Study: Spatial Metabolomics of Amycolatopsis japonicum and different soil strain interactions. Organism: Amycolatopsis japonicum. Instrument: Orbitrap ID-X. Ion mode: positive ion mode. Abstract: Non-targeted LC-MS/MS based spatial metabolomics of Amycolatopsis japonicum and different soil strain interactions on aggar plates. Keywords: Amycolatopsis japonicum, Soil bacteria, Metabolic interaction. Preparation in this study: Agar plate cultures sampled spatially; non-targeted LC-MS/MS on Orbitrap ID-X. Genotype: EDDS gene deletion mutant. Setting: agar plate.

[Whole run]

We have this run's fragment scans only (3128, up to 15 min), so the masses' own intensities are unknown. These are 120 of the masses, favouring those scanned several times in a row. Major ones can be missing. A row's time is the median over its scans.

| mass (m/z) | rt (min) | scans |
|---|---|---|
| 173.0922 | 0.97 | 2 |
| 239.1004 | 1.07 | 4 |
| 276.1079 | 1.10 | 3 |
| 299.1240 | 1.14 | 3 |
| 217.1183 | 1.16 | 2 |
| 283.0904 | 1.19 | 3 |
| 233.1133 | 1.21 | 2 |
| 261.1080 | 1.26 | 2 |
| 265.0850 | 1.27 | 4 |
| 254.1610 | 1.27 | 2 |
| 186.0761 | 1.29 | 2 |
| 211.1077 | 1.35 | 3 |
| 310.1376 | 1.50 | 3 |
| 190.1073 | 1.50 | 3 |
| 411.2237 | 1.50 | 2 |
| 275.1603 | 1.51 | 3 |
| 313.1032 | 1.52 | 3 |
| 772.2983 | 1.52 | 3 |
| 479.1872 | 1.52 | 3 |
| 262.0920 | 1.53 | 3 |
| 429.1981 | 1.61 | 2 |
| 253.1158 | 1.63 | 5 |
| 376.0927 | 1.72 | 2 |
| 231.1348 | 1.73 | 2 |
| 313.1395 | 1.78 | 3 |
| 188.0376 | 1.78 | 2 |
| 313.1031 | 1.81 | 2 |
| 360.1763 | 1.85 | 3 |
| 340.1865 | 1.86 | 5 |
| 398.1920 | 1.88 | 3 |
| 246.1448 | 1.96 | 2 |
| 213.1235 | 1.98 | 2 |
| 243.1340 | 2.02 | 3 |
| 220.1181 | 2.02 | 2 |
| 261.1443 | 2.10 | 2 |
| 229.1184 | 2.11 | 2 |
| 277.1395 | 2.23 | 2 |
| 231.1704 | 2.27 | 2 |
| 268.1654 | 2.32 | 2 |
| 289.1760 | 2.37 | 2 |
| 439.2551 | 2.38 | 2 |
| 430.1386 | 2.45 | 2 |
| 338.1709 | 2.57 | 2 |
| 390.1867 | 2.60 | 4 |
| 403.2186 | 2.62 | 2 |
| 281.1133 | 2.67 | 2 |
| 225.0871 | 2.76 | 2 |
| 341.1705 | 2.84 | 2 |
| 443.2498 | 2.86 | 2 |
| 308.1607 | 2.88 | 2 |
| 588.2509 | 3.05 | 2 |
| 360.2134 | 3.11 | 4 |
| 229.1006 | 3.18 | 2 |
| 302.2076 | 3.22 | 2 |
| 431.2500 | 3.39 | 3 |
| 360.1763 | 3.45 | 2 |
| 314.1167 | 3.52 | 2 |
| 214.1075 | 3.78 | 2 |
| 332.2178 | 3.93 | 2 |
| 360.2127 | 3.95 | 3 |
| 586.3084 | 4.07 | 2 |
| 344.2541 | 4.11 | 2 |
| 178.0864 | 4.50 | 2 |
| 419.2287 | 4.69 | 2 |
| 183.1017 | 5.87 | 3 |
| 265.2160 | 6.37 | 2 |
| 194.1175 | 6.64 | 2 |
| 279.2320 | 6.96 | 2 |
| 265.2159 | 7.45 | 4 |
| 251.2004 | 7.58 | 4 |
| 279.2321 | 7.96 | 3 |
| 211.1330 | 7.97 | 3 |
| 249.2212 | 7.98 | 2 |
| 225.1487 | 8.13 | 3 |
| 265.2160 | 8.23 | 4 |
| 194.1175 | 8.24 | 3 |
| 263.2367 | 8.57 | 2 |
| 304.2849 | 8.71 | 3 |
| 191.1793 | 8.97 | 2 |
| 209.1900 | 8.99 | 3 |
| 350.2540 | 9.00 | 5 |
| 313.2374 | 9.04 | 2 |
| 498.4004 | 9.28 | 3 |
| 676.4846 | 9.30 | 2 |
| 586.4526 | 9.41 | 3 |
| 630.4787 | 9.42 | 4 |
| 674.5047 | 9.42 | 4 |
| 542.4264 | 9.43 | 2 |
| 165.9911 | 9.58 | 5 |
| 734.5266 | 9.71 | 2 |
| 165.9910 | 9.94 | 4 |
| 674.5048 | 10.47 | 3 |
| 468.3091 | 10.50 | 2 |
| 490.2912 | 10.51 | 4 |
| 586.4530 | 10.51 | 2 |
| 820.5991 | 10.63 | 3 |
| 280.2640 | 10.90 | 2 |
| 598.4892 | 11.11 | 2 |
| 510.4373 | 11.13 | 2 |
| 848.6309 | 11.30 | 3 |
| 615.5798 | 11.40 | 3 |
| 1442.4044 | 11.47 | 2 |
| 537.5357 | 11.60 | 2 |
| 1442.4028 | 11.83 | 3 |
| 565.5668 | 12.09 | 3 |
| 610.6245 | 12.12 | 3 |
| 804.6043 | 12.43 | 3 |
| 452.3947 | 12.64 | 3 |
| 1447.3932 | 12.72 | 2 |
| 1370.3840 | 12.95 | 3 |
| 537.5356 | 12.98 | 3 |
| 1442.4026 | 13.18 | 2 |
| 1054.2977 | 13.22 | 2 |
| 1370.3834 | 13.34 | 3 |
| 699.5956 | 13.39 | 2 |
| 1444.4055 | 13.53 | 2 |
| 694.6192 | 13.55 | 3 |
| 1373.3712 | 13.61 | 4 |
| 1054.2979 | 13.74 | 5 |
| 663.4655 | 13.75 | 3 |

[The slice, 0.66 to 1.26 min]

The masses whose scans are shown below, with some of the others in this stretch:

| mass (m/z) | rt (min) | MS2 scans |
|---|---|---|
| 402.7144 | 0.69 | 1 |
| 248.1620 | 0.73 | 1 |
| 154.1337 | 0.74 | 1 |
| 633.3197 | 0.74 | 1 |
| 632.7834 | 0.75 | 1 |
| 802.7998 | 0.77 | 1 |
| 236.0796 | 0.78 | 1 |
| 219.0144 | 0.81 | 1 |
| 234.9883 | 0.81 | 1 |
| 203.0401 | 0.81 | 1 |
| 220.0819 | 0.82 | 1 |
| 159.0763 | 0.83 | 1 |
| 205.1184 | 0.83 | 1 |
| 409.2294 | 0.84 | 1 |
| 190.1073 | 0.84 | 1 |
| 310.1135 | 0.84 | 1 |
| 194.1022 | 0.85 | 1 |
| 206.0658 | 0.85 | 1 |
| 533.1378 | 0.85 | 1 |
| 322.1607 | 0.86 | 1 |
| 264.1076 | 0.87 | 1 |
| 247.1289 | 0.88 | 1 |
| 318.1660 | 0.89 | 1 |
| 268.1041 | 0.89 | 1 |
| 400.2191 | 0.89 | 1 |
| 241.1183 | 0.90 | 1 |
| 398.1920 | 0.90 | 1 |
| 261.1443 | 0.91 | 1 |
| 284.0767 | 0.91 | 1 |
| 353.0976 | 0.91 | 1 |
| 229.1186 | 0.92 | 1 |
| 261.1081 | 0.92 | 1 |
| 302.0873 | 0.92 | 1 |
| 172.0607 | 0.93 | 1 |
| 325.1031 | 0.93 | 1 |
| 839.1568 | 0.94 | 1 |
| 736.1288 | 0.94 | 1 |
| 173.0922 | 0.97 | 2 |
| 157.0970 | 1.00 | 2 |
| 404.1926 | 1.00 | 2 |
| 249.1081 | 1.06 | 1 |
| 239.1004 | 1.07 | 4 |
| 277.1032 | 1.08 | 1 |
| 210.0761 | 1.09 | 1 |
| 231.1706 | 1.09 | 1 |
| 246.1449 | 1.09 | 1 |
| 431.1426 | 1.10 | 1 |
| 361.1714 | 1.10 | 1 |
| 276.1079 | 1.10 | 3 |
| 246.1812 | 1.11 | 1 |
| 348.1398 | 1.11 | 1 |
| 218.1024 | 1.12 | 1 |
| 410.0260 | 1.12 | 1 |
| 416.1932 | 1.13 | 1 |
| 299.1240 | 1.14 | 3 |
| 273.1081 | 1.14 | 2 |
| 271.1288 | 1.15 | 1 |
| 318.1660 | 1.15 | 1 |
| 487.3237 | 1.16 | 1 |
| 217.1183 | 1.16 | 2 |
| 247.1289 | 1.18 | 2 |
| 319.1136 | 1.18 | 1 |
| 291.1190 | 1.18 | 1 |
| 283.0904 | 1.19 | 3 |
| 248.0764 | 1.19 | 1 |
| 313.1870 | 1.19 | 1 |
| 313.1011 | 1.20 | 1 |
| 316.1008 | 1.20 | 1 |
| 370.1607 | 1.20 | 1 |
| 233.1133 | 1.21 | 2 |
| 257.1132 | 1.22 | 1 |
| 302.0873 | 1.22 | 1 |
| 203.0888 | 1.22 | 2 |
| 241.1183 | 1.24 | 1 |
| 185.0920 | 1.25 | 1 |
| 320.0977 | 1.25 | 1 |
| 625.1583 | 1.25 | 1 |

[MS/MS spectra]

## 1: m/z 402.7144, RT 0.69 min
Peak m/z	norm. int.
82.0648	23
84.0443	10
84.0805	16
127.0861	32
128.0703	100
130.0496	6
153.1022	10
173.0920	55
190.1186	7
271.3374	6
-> Small ions: 173.0920 C7H13N2O3+, 153.1022 C8H13N2O+, 130.0496 C5H8NO3+, 128.0703 C6H10NO2+, 127.0861 C6H11N2O+, 84.0805 C5H10N+, 84.0443 C4H6NO+, 82.0648 C5H8N+. Possible markers: 84.0805 (lysine or pipecolate immonium). No confident formula. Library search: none.

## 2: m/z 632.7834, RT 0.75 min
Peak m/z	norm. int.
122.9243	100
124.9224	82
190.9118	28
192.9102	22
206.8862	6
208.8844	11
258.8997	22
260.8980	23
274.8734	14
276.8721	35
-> Likely inorganic or metal-containing ion. (p = 0.80)

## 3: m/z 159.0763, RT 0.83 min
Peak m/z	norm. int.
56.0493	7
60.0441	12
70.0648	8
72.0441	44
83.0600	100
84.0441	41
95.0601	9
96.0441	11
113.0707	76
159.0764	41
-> Level 3: C6H10N2O3 | [M+H]+ | 5-hydroxyectoine or isomer | CC1=NC(C(=O)O)C(O)CN1. Belongs to Carboxylic acids and derivatives.
Peak formulas, by exact mass: m/z 56.0493 C3H6N+ (C3H5NO3 lost); m/z 60.0441 C2H6NO+ (C4H5NO2 lost); m/z 72.0441 C3H6NO+ (C3H5NO2 lost); m/z 83.0600 C4H7N2+ (C2H4O3 lost); m/z 84.0441 C4H6NO+ (C2H5NO2 lost); m/z 95.0601 C5H7N2+ (CH2O2 + H2O lost); m/z 96.0441 C5H6NO+ (CH5NO2 lost); m/z 113.0707 C5H9N2O+ (CH2O2 lost); m/z 159.0764 C6H11N2O3+ precursor

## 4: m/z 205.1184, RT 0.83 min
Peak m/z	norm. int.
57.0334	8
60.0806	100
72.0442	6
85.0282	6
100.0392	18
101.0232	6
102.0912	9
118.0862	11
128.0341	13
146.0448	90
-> Ion formula C8H17N2O4+; adduct and structure open. (p = 0.98).
Peak formulas, by exact mass: m/z 57.0334 C3H5O+ (C5H12N2O3 lost); m/z 60.0806 C3H10N+ (C5H7NO4 lost); m/z 72.0442 C3H6NO+ (C5H11NO3 lost); m/z 85.0282 C4H5O2+ (C4H12N2O2 lost); m/z 100.0392 C4H6NO2+ (C4H11NO2 lost); m/z 101.0232 C4H5O3+ (C4H12N2O lost); m/z 102.0912 C5H12NO+ (C3H5NO3 lost); m/z 118.0862 C5H12NO2+ (C3H5NO2 lost); m/z 128.0341 C5H6NO3+; m/z 146.0448 C5H8NO4+ (C3H9N lost)

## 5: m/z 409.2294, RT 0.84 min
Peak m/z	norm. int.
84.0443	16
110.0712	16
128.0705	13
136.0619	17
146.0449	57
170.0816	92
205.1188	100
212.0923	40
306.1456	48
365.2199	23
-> The ion at 205.1188 would be the monomer if this is a proton-bound dimer. Small ions: 170.0816 C8H12NO3+, 128.0705 C6H10NO2+, 110.0712 C5H8N3+, 84.0443 C4H6NO+. Possible markers: 110.0712 (histidine immonium), 84.0443 (glutamate or glutamine fragment). No confident formula. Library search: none.

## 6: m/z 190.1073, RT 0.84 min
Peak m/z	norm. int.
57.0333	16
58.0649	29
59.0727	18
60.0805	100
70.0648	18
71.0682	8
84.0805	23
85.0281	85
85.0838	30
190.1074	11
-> Ion formula C8H16NO4+; adduct and structure open. (p = 1.00).
Peak formulas, by exact mass: m/z 57.0333 C3H5O+ (C5H11NO3 lost); m/z 58.0649 C3H8N+ (C5H8O4 lost); m/z 60.0805 C3H10N+ (C5H6O4 lost); m/z 70.0648 C4H8N+ (C4H8O4 lost); m/z 84.0805 C5H10N+ (C3H6O4 lost); m/z 85.0281 C4H5O2+ (C4H11NO2 lost); m/z 190.1074 C8H16NO4+ precursor

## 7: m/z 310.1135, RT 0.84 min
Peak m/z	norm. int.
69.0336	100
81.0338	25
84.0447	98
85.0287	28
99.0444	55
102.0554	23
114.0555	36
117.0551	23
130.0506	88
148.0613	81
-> Ion C11H20NO9+, likely [M+H]+ of C11H19NO9; structure open. (p = 0.99). Class: Carboxylic acids and derivatives.
Possible structures for C11H19NO9 [M+H]+ (probability): O=C(O)CCC(NCC(=O)C(O)C(O)C(O)CO)C(=O)O: 35%; something else: 65%
Peak formulas, by exact mass: m/z 69.0336 C4H5O+; m/z 81.0338 C5H5O+; m/z 84.0447 C4H6NO+; m/z 85.0287 C4H5O2+; m/z 99.0444 C5H7O2+; m/z 102.0554 C4H8NO2+; m/z 114.0555 C5H8NO2+ (C6H12O7 lost); m/z 117.0551 C5H9O3+ (C6H11NO6 lost); m/z 130.0506 C5H8NO3+ (C6H12O6 lost)

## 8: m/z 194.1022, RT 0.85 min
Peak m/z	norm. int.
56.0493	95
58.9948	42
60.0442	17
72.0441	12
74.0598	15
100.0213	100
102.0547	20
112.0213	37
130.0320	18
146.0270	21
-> Ion C7H16NO5+, likely [M+H]+ of C7H15NO5; structure open. Some main peaks are unassigned, so the spectrum may be mixed.

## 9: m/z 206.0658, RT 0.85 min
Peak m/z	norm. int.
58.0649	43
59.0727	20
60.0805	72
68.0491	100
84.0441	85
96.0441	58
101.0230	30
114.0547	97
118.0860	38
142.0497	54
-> Ion C7H12NO6+, likely [M+H]+ of C7H11NO6; structure open. (p = 0.99). Class: Carboxylic acids and derivatives.
Possible structures for C7H11NO6 [M+H]+ (probability): 2-(carboxymethylamino)pentanedioic acid, O=C(O)CCC(NCC(=O)O)C(=O)O: 49%; something else: 51%
Peak formulas, by exact mass: m/z 58.0649 C3H8N+ (C4H4O6 lost); m/z 60.0805 C3H10N+ (C4H2O6 lost); m/z 68.0491 C4H6N+ (C3H6O6 lost); m/z 84.0441 C4H6NO+ (C3H6O5 lost); m/z 96.0441 C5H6NO+ (C2H6O5 lost); m/z 101.0230 C4H5O3+ (C3H7NO3 lost); m/z 114.0547 C5H8NO2+ (C2H4O4 lost); m/z 118.0860 C5H12NO2+ (C2O4 lost); m/z 142.0497 C6H8NO3+ (CH2O2 + H2O lost)

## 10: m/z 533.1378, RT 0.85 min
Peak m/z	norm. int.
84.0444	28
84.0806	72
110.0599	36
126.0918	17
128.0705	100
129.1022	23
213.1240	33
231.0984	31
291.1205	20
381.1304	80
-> Small ions: 129.1022 C6H13N2O+, 128.0705 C6H10NO2+, 126.0918 C7H12NO+, 110.0599 C6H8NO+, 84.0806 C5H10N+, 84.0444 C4H6NO+. Possible markers: 84.0806 (lysine or pipecolate immonium), 84.0444 (glutamate or glutamine fragment). Candidate ion formulas, none certain: C19H30KN2O13+, score 0.18. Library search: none.

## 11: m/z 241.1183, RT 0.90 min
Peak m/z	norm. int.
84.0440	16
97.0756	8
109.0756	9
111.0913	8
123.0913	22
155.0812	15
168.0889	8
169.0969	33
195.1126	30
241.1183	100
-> Ion formula C11H17N2O4+; adduct and structure open. (p = 0.99).
Peak formulas, by exact mass: m/z 84.0440 C4H6NO+ (C7H11NO3 lost); m/z 97.0756 C5H9N2+ (C6H8O4 lost); m/z 109.0756 C6H9N2+ (C5H8O4 lost); m/z 111.0913 C6H11N2+ (C5H6O4 lost); m/z 123.0913 C7H11N2+ (C4H6O4 lost); m/z 155.0812 C7H11N2O2+ (C4H6O2 lost); m/z 168.0889 C8H12N2O2+•; m/z 169.0969 C8H13N2O2+ (C3H4O2 lost); m/z 195.1126 C10H15N2O2+ (CH2O2 lost); m/z 241.1183 C11H17N2O4+ precursor

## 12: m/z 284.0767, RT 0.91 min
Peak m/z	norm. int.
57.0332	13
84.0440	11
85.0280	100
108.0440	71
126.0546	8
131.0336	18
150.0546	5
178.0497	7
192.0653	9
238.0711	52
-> Ion formula C12H14NO7+; adduct and structure open. (p = 0.99).
Peak formulas, by exact mass: m/z 57.0332 C3H5O+; m/z 84.0440 C4H6NO+; m/z 85.0280 C4H5O2+ (C8H9NO5 lost); m/z 108.0440 C6H6NO+ (C6H8O6 lost); m/z 126.0546 C6H8NO2+ (C6H6O5 lost); m/z 131.0336 C5H7O4+ (C7H7NO3 lost); m/z 150.0546 C8H8NO2+ (C4H6O5 lost); m/z 178.0497 C9H8NO3+ (C3H6O4 lost); m/z 192.0653 C10H10NO3+ (C2H4O4 lost); m/z 238.0711 C11H12NO5+ (CH2O2 lost)

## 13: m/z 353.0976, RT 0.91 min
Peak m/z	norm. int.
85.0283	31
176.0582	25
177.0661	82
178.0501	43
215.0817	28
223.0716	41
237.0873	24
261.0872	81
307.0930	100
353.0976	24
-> Ion formula C15H17N2O8+; adduct and structure open. (p = 0.92).
Peak formulas, by exact mass: m/z 85.0283 C4H5O2+; m/z 176.0582 C9H8N2O2+•; m/z 177.0661 C9H9N2O2+ (C6H8O6 lost); m/z 178.0501 C9H8NO3+ (C6H9NO5 lost); m/z 215.0817 C12H11N2O2+ (C3H6O6 lost); m/z 223.0716 C10H11N2O4+ (C5H6O4 lost); m/z 237.0873 C11H13N2O4+ (C4H4O4 lost); m/z 261.0872 C13H13N2O4+ (C2H4O4 lost); m/z 307.0930 C14H15N2O6+ (CH2O2 lost); m/z 353.0976 C15H17N2O8+ precursor

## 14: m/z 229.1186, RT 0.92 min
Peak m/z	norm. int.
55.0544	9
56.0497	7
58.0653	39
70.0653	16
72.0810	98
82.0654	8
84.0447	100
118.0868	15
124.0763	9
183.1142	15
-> Ion formula C10H17N2O4+; adduct and structure open. (p = 1.00). Class: Carboxylic acids and derivatives.
Peak formulas, by exact mass: m/z 55.0544 C4H7+ (C6H10N2O4 lost); m/z 56.0497 C3H6N+ (C7H11NO4 lost); m/z 58.0653 C3H8N+ (C7H9NO4 lost); m/z 70.0653 C4H8N+ (C6H9NO4 lost); m/z 72.0810 C4H10N+ (C6H7NO4 lost); m/z 82.0654 C5H8N+ (C5H9NO4 lost); m/z 84.0447 C4H6NO+ (C6H11NO3 lost); m/z 118.0868 C5H12NO2+ (C5H5NO2 lost); m/z 124.0763 C7H10NO+ (C3H7NO3 lost)

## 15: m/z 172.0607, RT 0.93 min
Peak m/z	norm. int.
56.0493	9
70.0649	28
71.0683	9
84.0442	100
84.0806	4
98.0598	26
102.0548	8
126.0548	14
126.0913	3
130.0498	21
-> Ion formula C7H10NO4+; adduct and structure open. (p = 1.00).
Peak formulas, by exact mass: m/z 56.0493 C3H6N+ (C4H4O4 lost); m/z 70.0649 C4H8N+ (C3H2O4 lost); m/z 84.0442 C4H6NO+ (C3H4O3 lost); m/z 84.0806 C5H10N+ (C2O4 lost); m/z 98.0598 C5H8NO+ (C2H2O3 lost); m/z 102.0548 C4H8NO2+ (C3H2O2 lost); m/z 126.0548 C6H8NO2+ (CH2O2 lost); m/z 130.0498 C5H8NO3+ (C2H2O lost)

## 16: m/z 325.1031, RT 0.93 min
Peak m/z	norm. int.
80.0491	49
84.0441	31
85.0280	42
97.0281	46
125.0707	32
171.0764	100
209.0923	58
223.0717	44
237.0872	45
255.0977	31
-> Ion C14H17N2O7+, likely [M+H]+ of C14H16N2O7; structure open. (p = 0.83).
Peak formulas, by exact mass: m/z 80.0491 C5H6N+; m/z 84.0441 C4H6NO+; m/z 85.0280 C4H5O2+; m/z 97.0281 C5H5O2+; m/z 125.0707 C6H9N2O+; m/z 171.0764 C7H11N2O3+ (C7H6O4 lost); m/z 209.0923 C10H13N2O3+ (C4H4O4 lost); m/z 223.0717 C10H11N2O4+ (C4H6O3 lost); m/z 237.0872 C11H13N2O4+ (C3H4O3 lost); m/z 255.0977 C11H15N2O5+ (C3H2O2 lost)

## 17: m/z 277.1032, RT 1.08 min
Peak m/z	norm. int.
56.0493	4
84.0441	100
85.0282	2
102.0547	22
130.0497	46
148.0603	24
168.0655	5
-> .gamma.-Glutamyl-L-glutamic Acid, C10H16N2O7, [M+H]+, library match (level 2). SMILES NC(CCC(=O)NC(CCC(=O)O)C(=O)O)C(=O)O. Class: Organic acids and derivatives > Carboxylic acids and derivatives.
Peak formulas, by exact mass: m/z 56.0493 C3H6N+; m/z 84.0441 C4H6NO+ (C6H11NO6 lost); m/z 85.0282 C4H5O2+ (C6H12N2O5 lost); m/z 102.0547 C4H8NO2+ from *CCC(N)C(=O)O; m/z 130.0497 C5H8NO3+ from *C(=O)CCC(N)C(=O)O; m/z 148.0603 C5H10NO4+ from *NC(CCC(=O)O)C(=O)O; m/z 168.0655 C8H10NO3+ (C2H7NO4 lost)

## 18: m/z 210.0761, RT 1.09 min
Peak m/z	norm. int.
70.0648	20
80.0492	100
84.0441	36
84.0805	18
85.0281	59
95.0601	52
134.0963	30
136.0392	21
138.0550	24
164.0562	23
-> Ion formula C10H12NO4+; adduct and structure open. (p = 0.99).
Peak formulas, by exact mass: m/z 70.0648 C4H8N+ (C6H4O4 lost); m/z 80.0492 C5H6N+ (C5H6O4 lost); m/z 84.0441 C4H6NO+ (C6H6O3 lost); m/z 85.0281 C4H5O2+ (C6H7NO2 lost); m/z 136.0392 C7H6NO2+ (C3H6O2 lost); m/z 138.0550 C7H8NO2+ (C3H4O2 lost)

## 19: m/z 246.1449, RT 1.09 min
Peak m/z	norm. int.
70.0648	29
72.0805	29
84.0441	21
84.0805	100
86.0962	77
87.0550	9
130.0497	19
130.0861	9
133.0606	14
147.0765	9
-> Ion C10H20N3O4+, likely [M+H]+ of C10H19N3O4; structure open. (p = 1.00). Class: Carboxylic acids and derivatives.
Peak formulas, by exact mass: m/z 70.0648 C4H8N+ (C6H12N2O4 lost); m/z 72.0805 C4H10N+ (C6H10N2O4 lost); m/z 84.0441 C4H6NO+ (C6H14N2O3 lost); m/z 84.0805 C5H10N+ (C5H10N2O4 lost); m/z 86.0962 C5H12N+ (C5H8N2O4 lost); m/z 87.0550 C3H7N2O+ (C7H13NO3 lost); m/z 130.0497 C5H8NO3+ (C5H12N2O lost); m/z 130.0861 C6H12NO2+ (C4H8N2O2 lost); m/z 133.0606 C4H9N2O3+ (C6H11NO lost); m/z 147.0765 C5H11N2O3+ (C5H9NO lost)

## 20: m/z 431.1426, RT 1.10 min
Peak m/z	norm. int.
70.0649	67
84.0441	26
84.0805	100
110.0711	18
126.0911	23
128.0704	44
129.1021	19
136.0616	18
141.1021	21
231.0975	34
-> Small ions: 141.1021 C7H13N2O+, 136.0616 C5H6N5+, 129.1021 C6H13N2O+, 128.0704 C6H10NO2+, 126.0911 C7H12NO+, 110.0711 C5H8N3+, 84.0805 C5H10N+, 84.0441 C4H6NO+, 70.0649 C4H8N+. Possible markers: 136.0616 (protonated adenine), 110.0711 (histidine immonium), 84.0805 (lysine or pipecolate immonium). Candidate ion formulas, none certain: C17H19N8O6+, score 0.28. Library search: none.

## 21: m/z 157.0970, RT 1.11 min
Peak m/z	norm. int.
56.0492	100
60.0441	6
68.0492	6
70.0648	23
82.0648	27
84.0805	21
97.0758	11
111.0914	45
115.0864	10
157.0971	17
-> Ion C7H13N2O2+, likely [M+H]+ of C7H12N2O2; structure open. (p = 0.97). Class: Carboxylic acids and derivatives.
Peak formulas, by exact mass: m/z 56.0492 C3H6N+ (C4H7NO2 lost); m/z 60.0441 C2H6NO+ (C5H7NO lost); m/z 68.0492 C4H6N+ (C3H7NO2 lost); m/z 70.0648 C4H8N+ (C3H5NO2 lost); m/z 82.0648 C5H8N+ (C2H5NO2 lost); m/z 84.0805 C5H10N+ (C2H3NO2 lost); m/z 97.0758 C5H9N2+ (C2H4O2 lost); m/z 111.0914 C6H11N2+ (CH2O2 lost); m/z 115.0864 C5H11N2O+ (C2H2O lost); m/z 157.0971 C7H13N2O2+ precursor

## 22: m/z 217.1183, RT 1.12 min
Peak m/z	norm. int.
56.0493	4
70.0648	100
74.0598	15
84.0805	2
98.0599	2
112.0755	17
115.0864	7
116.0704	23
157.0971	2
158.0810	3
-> Ion C9H17N2O4+, likely [M+H]+ of C9H16N2O4; structure open. (p = 0.97). Class: Carboxylic acids and derivatives.
Possible structures for C9H16N2O4 [M+H]+ (probability): 2,5-Bis(acetylamino)pentanoic acid, CC(=O)NCCCC(NC(C)=O)C(=O)O: 26%; 5-amino-2-(diacetylamino)pentanoic acid, CC(=O)N(C(C)=O)C(CCCN)C(=O)O: 4%; something else: 70%
Peak formulas, by exact mass: m/z 56.0493 C3H6N+ (C6H11NO4 lost); m/z 70.0648 C4H8N+ (C5H9NO4 lost); m/z 74.0598 C3H8NO+ (C6H9NO3 lost); m/z 112.0755 C6H10NO+ (C3H7NO3 lost); m/z 115.0864 C5H11N2O+ (C4H6O3 lost); m/z 116.0704 C5H10NO2+ (C4H7NO2 lost)

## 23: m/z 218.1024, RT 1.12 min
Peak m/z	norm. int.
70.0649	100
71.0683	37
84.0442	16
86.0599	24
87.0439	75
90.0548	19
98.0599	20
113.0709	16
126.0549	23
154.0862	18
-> Ion C9H16NO5+, likely [M+H]+ of C9H15NO5; structure open. (p = 0.99). Class: Carboxylic acids and derivatives.
Peak formulas, by exact mass: m/z 70.0649 C4H8N+ (C5H8O5 lost); m/z 84.0442 C4H6NO+ (C5H10O4 lost); m/z 86.0599 C4H8NO+ (C5H8O4 lost); m/z 87.0439 C4H7O2+ (C5H9NO3 lost); m/z 90.0548 C3H8NO2+ (C6H8O3 lost); m/z 98.0599 C5H8NO+ (C4H8O4 lost); m/z 126.0549 C6H8NO2+ (C3H8O3 lost); m/z 154.0862 C8H12NO2+ (CH2O2 + H2O lost)

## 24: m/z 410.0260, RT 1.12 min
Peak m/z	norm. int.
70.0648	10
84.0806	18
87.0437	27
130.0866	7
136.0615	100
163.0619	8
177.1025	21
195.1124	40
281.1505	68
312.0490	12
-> Tentative composition C10H14N5O9P2+. (p = 0.63).
Possible structures (probability): adenosine-5'-phosphate-2',3'-cyclic phosphate, Nc1ncnc2c1ncn2C1OC(COP(=O)(O)O)C2OP(=O)(O)OC21 as [M+H]+: 14%; Adenosine 3',5'-diphosphate, Nc1ncnc2c1ncn2C1OC(COP(=O)(O)O)C(OP(=O)(O)O)C1O as [M+H-H2O]+: 4%; something else: 82%
Peak formulas, by exact mass: m/z 70.0648 C4H8N+; m/z 84.0806 C5H10N+; m/z 87.0437 C4H7O2+; m/z 130.0866 C6H12NO2+; m/z 136.0615 C5H6N5+; m/z 312.0490 C10H11N5O5P+ (H3PO4 lost)

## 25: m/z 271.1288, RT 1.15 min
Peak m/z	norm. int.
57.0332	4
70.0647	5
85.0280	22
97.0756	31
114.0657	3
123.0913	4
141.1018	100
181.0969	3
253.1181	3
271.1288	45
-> Ion formula C12H19N2O5+; adduct and structure open. (p = 0.98). Class: Carboxylic acids and derivatives.
Peak formulas, by exact mass: m/z 70.0647 C4H8N+; m/z 85.0280 C4H5O2+ (C8H14N2O3 lost); m/z 97.0756 C5H9N2+ (C7H10O5 lost); m/z 123.0913 C7H11N2+ (C5H8O5 lost); m/z 141.1018 C7H13N2O+ (C5H6O4 lost); m/z 271.1288 C12H19N2O5+ precursor

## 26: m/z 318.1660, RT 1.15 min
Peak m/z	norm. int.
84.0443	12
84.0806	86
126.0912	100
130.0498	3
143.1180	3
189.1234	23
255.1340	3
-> Ion C13H24N3O6+, likely [M+H]+ of C13H23N3O6; structure open. (p = 1.00). Class: Carboxylic acids and derivatives.
Possible structures for C13H23N3O6 [M+H]+ (probability): CC(=O)NCCCCC(NC(=O)CCC(N)C(=O)O)C(=O)O (in silico): 16%; CC(=O)NC(CCCCNC(=O)CCC(N)C(=O)O)C(=O)O (in silico): 3%; something else: 81%
Peak formulas, by exact mass: m/z 84.0443 C4H6NO+; m/z 84.0806 C5H10N+; m/z 126.0912 C7H12NO+ (C6H12N2O5 lost); m/z 189.1234 C8H17N2O3+ (C5H7NO3 lost)

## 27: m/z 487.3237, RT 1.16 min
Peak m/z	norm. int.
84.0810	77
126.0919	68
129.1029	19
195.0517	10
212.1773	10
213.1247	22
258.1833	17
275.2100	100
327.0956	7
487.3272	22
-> Small ions: 84.0810 C5H10N+. Possible markers: 84.0810 (lysine or pipecolate immonium). No confident formula. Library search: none.

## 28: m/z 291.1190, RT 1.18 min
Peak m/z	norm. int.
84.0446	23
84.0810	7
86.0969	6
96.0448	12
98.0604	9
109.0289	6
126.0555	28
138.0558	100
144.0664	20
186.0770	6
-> Ion C11H19N2O7+, likely [M+H]+ of C11H18N2O7; structure open.

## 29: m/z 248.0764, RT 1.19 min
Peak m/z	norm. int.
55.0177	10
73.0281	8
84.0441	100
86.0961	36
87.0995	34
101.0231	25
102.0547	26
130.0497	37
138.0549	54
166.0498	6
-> [M+H]+ of C9H13NO7; best candidate, uncertain: N(2)-Succinylglutamate, O=C(O)CCC(=O)NC(CCC(=O)O)C(=O)O. (p = 0.62). Class: Carboxylic acids and derivatives.
Possible structures for C9H13NO7 [M+H]+ (probability): N(2)-Succinylglutamate, O=C(O)CCC(=O)NC(CCC(=O)O)C(=O)O: 62%; something else: 38%
Peak formulas, by exact mass: m/z 55.0177 C3H3O+ (C6H11NO6 lost); m/z 73.0281 C3H5O2+ (C6H9NO5 lost); m/z 84.0441 C4H6NO+ (C5H8O6 lost); m/z 86.0961 C5H12N+ (C4H2O7 lost); m/z 101.0231 C4H5O3+ (C5H9NO4 lost); m/z 102.0547 C4H8NO2+ (C5H6O5 lost); m/z 130.0497 C5H8NO3+ (C4H6O4 lost); m/z 138.0549 C7H8NO2+ (C2H6O5 lost); m/z 166.0498 C8H8NO3+

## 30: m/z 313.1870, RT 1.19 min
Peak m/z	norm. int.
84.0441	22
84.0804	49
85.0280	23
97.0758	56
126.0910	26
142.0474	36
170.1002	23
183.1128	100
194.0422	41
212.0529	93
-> Small ions: 126.0910 C7H12NO+, 97.0758 C5H9N2+, 85.0280 C4H5O2+, 84.0804 C5H10N+, 84.0441 C4H6NO+. Possible markers: 84.0804 (lysine or pipecolate immonium), 84.0441 (glutamate or glutamine fragment). No confident formula. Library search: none.

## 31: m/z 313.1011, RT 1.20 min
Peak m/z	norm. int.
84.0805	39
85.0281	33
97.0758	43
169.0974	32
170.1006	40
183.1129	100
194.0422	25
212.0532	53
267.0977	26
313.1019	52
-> Elutes with scan 28, and together they fit one molecule, C11H18N2O7, as [M+H]+ there and [M+Na]+ here. Going by this scan only: Small ions: 169.0974 C8H13N2O2+, 97.0758 C5H9N2+, 85.0281 C4H5O2+, 84.0805 C5H10N+. Possible markers: 84.0805 (lysine or pipecolate immonium). Candidate ion formulas, none certain: C11H18N2NaO7+, score 0.19. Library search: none.

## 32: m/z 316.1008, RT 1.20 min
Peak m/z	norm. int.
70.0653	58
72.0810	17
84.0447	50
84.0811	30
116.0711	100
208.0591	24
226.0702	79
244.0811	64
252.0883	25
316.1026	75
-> Small ions: 116.0711 C5H10NO2+, 84.0811 C5H10N+, 84.0447 C4H6NO+, 72.0810 C4H10N+, 70.0653 C4H8N+. Possible markers: 84.0811 (lysine or pipecolate immonium), 84.0447 (glutamate or glutamine fragment), 70.0653 (proline immonium). Candidate ion formulas, none certain: C11H19NNaO8+, score 0.29. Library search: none.

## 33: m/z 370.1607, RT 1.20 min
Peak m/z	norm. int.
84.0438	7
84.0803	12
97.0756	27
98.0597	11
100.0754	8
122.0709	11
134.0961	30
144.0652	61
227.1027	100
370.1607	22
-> Tentative composition C16H24N3O7+. (p = 0.78). Class: Carboxylic acids and derivatives. This scan alone may not settle the call.
Peak formulas, by exact mass: m/z 84.0438 C4H6NO+; m/z 84.0803 C5H10N+; m/z 97.0756 C5H9N2+; m/z 98.0597 C5H8NO+; m/z 100.0754 C5H10NO+; m/z 122.0709 C6H8N3+; m/z 134.0961 C9H12N+; m/z 144.0652 C6H10NO3+; m/z 227.1027 C10H15N2O4+ (C6H9NO3 lost); m/z 370.1607 C16H24N3O7+ precursor

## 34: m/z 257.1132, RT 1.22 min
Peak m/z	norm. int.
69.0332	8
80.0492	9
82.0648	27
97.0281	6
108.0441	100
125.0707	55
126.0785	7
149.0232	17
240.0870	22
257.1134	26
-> [M+H]+ of C11H16N2O5; best candidate, uncertain: 1-(beta-Ribofuranosyl)-1,4-dihydronicotinamide, NC(=O)C1=CN(C2OC(CO)C(O)C2O)C=CC1. (p = 0.52).
Possible structures for C11H16N2O5 [M+H]+ (probability): 1-(beta-Ribofuranosyl)-1,4-dihydronicotinamide, NC(=O)C1=CN(C2OC(CO)C(O)C2O)C=CC1: 52%; something else: 48%
Peak formulas, by exact mass: m/z 69.0332 C4H5O+ (C7H12N2O4 lost); m/z 80.0492 C5H6N+ (C6H11NO5 lost); m/z 82.0648 C5H8N+ (C6H9NO5 lost); m/z 97.0281 C5H5O2+ (C6H12N2O3 lost); m/z 108.0441 C6H6NO+ (C5H11NO4 lost); m/z 125.0707 C6H9N2O+ (C5H8O4 lost); m/z 149.0232 C8H5O3+; m/z 240.0870 C11H14NO5+ (NH3 lost); m/z 257.1134 C11H17N2O5+ precursor

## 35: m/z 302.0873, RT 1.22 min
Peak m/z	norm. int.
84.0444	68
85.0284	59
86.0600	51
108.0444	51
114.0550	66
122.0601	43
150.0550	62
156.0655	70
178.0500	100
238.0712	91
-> Ion C12H16NO8+, likely [M+H]+ of C12H15NO8; structure open. (p = 0.83). Class: Carboxylic acids and derivatives.
Peak formulas, by exact mass: m/z 84.0444 C4H6NO+; m/z 85.0284 C4H5O2+; m/z 86.0600 C4H8NO+; m/z 108.0444 C6H6NO+ (C6H10O7 lost); m/z 114.0550 C5H8NO2+ (C7H8O6 lost); m/z 122.0601 C7H8NO+ (C5H8O7 lost); m/z 150.0550 C8H8NO2+ (C4H8O6 lost); m/z 156.0655 C7H10NO3+ (C5H6O5 lost); m/z 178.0500 C9H8NO3+ (C3H8O5 lost); m/z 238.0712 C11H12NO5+ (CH2O2 + H2O lost)

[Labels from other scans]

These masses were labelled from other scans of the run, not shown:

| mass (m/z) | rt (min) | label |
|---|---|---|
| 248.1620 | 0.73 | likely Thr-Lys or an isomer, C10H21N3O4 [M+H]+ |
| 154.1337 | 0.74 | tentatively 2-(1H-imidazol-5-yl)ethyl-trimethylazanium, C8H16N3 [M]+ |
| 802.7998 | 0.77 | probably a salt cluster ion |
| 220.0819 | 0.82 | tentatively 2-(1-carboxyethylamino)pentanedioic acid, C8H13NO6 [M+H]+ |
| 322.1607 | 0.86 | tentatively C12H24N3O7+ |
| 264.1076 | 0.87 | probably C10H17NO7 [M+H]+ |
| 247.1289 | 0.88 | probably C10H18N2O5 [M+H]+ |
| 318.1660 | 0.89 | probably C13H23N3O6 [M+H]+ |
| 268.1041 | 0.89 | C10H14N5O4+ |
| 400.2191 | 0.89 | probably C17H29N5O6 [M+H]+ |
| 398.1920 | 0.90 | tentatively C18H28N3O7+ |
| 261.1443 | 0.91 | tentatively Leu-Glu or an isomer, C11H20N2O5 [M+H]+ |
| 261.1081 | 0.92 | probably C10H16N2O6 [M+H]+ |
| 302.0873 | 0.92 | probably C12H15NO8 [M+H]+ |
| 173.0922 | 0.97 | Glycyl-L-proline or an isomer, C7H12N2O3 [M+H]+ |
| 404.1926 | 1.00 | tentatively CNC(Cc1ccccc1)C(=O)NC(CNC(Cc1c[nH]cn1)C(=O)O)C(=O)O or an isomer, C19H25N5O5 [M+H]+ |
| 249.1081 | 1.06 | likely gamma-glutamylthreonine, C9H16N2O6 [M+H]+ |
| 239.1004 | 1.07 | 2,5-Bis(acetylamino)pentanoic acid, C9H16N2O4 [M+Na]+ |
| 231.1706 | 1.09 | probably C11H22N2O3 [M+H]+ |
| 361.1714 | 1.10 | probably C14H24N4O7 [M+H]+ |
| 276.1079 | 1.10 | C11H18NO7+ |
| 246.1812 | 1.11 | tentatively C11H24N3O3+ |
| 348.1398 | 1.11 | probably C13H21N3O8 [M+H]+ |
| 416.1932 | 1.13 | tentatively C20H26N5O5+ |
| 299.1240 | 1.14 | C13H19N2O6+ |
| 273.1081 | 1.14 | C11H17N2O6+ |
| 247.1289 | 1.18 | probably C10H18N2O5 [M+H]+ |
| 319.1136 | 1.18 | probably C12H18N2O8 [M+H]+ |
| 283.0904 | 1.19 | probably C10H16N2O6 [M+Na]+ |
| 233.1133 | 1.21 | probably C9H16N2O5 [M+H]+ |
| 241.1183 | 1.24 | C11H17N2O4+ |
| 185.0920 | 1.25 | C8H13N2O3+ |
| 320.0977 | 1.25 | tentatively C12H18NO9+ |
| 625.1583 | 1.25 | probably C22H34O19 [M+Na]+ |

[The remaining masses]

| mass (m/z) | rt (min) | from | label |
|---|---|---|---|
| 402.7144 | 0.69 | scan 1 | unassigned |
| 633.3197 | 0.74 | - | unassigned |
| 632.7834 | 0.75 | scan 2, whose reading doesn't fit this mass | unassigned |
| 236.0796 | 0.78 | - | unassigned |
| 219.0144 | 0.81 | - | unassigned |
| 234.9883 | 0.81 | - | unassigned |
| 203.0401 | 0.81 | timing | probably [M+2Na-H]+ of the molecule that gives 159.0763 (tentatively 5-hydroxyectoine or an isomer) |
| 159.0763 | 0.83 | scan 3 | tentatively 5-hydroxyectoine or an isomer, C6H10N2O3 [M+H]+ |
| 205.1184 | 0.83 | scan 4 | C8H17N2O4+ |
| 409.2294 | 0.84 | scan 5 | unassigned |
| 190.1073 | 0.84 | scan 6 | C8H16NO4+ |
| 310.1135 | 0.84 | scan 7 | probably C11H19NO9 [M+H]+ |
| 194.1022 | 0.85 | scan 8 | probably C7H15NO5 [M+H]+ (the spectrum may be mixed) |
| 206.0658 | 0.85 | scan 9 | probably C7H11NO6 [M+H]+ |
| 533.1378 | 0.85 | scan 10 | unassigned |
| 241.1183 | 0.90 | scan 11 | C11H17N2O4+ |
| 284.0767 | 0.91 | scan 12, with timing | probably [M+H-H2O]+ of the molecule that gives 302.0873 (C12H15NO8) |
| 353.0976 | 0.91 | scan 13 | C15H17N2O8+ |
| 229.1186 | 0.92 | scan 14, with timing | probably [M+H-H2O]+ of the molecule that gives 247.1289 (C10H18N2O5) |
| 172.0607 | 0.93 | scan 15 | C7H10NO4+ |
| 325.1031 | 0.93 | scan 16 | probably C14H16N2O7 [M+H]+ |
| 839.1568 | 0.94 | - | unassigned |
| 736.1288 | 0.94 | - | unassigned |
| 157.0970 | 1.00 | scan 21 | probably C7H12N2O2 [M+H]+ |
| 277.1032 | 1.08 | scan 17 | putatively .gamma.-Glutamyl-L-glutamic Acid, C10H16N2O7 [M+H]+ |
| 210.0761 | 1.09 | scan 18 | C10H12NO4+ |
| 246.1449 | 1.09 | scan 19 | probably C10H19N3O4 [M+H]+ |
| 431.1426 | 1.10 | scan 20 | unassigned |
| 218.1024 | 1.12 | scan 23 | probably C9H15NO5 [M+H]+ |
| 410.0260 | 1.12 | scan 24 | tentatively C10H14N5O9P2+ |
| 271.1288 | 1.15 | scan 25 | C12H19N2O5+ |
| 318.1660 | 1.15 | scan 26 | probably C13H23N3O6 [M+H]+ |
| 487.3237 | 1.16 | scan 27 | unassigned |
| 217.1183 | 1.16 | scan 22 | probably C9H16N2O4 [M+H]+ |
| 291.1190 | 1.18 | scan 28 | probably C11H18N2O7 [M+H]+ |
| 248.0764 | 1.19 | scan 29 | tentatively N(2)-Succinylglutamate, C9H13NO7 [M+H]+ |
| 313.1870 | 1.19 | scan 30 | unassigned |
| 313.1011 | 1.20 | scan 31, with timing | probably [M+Na]+ of the molecule that gives 291.1190 (C11H18N2O7) |
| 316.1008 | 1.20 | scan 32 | unassigned |
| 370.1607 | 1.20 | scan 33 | tentatively C16H24N3O7+ |
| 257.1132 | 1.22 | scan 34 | tentatively 1-(beta-Ribofuranosyl)-1,4-dihydronicotinamide, C11H16N2O5 [M+H]+ |
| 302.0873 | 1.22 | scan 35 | probably C12H15NO8 [M+H]+ |
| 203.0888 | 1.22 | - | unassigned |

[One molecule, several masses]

- At 0.83 min, 2 masses probably come from one molecule, tentatively 5-hydroxyectoine or an isomer (C6H10N2O3): 159.0763 [M+H]+ and 203.0401 [M+2Na-H]+.
- At 0.88 min, 2 masses probably come from one molecule, C10H18N2O5: 247.1289 [M+H]+ and 229.1186 [M+H-H2O]+.
- At 0.92 min, 2 masses probably come from one molecule, C12H15NO8: 302.0873 [M+H]+ and 284.0767 [M+H-H2O]+.
- At 1.18 min, 2 masses probably come from one molecule, C11H18N2O7: 291.1190 [M+H]+ and 313.1011 [M+Na]+.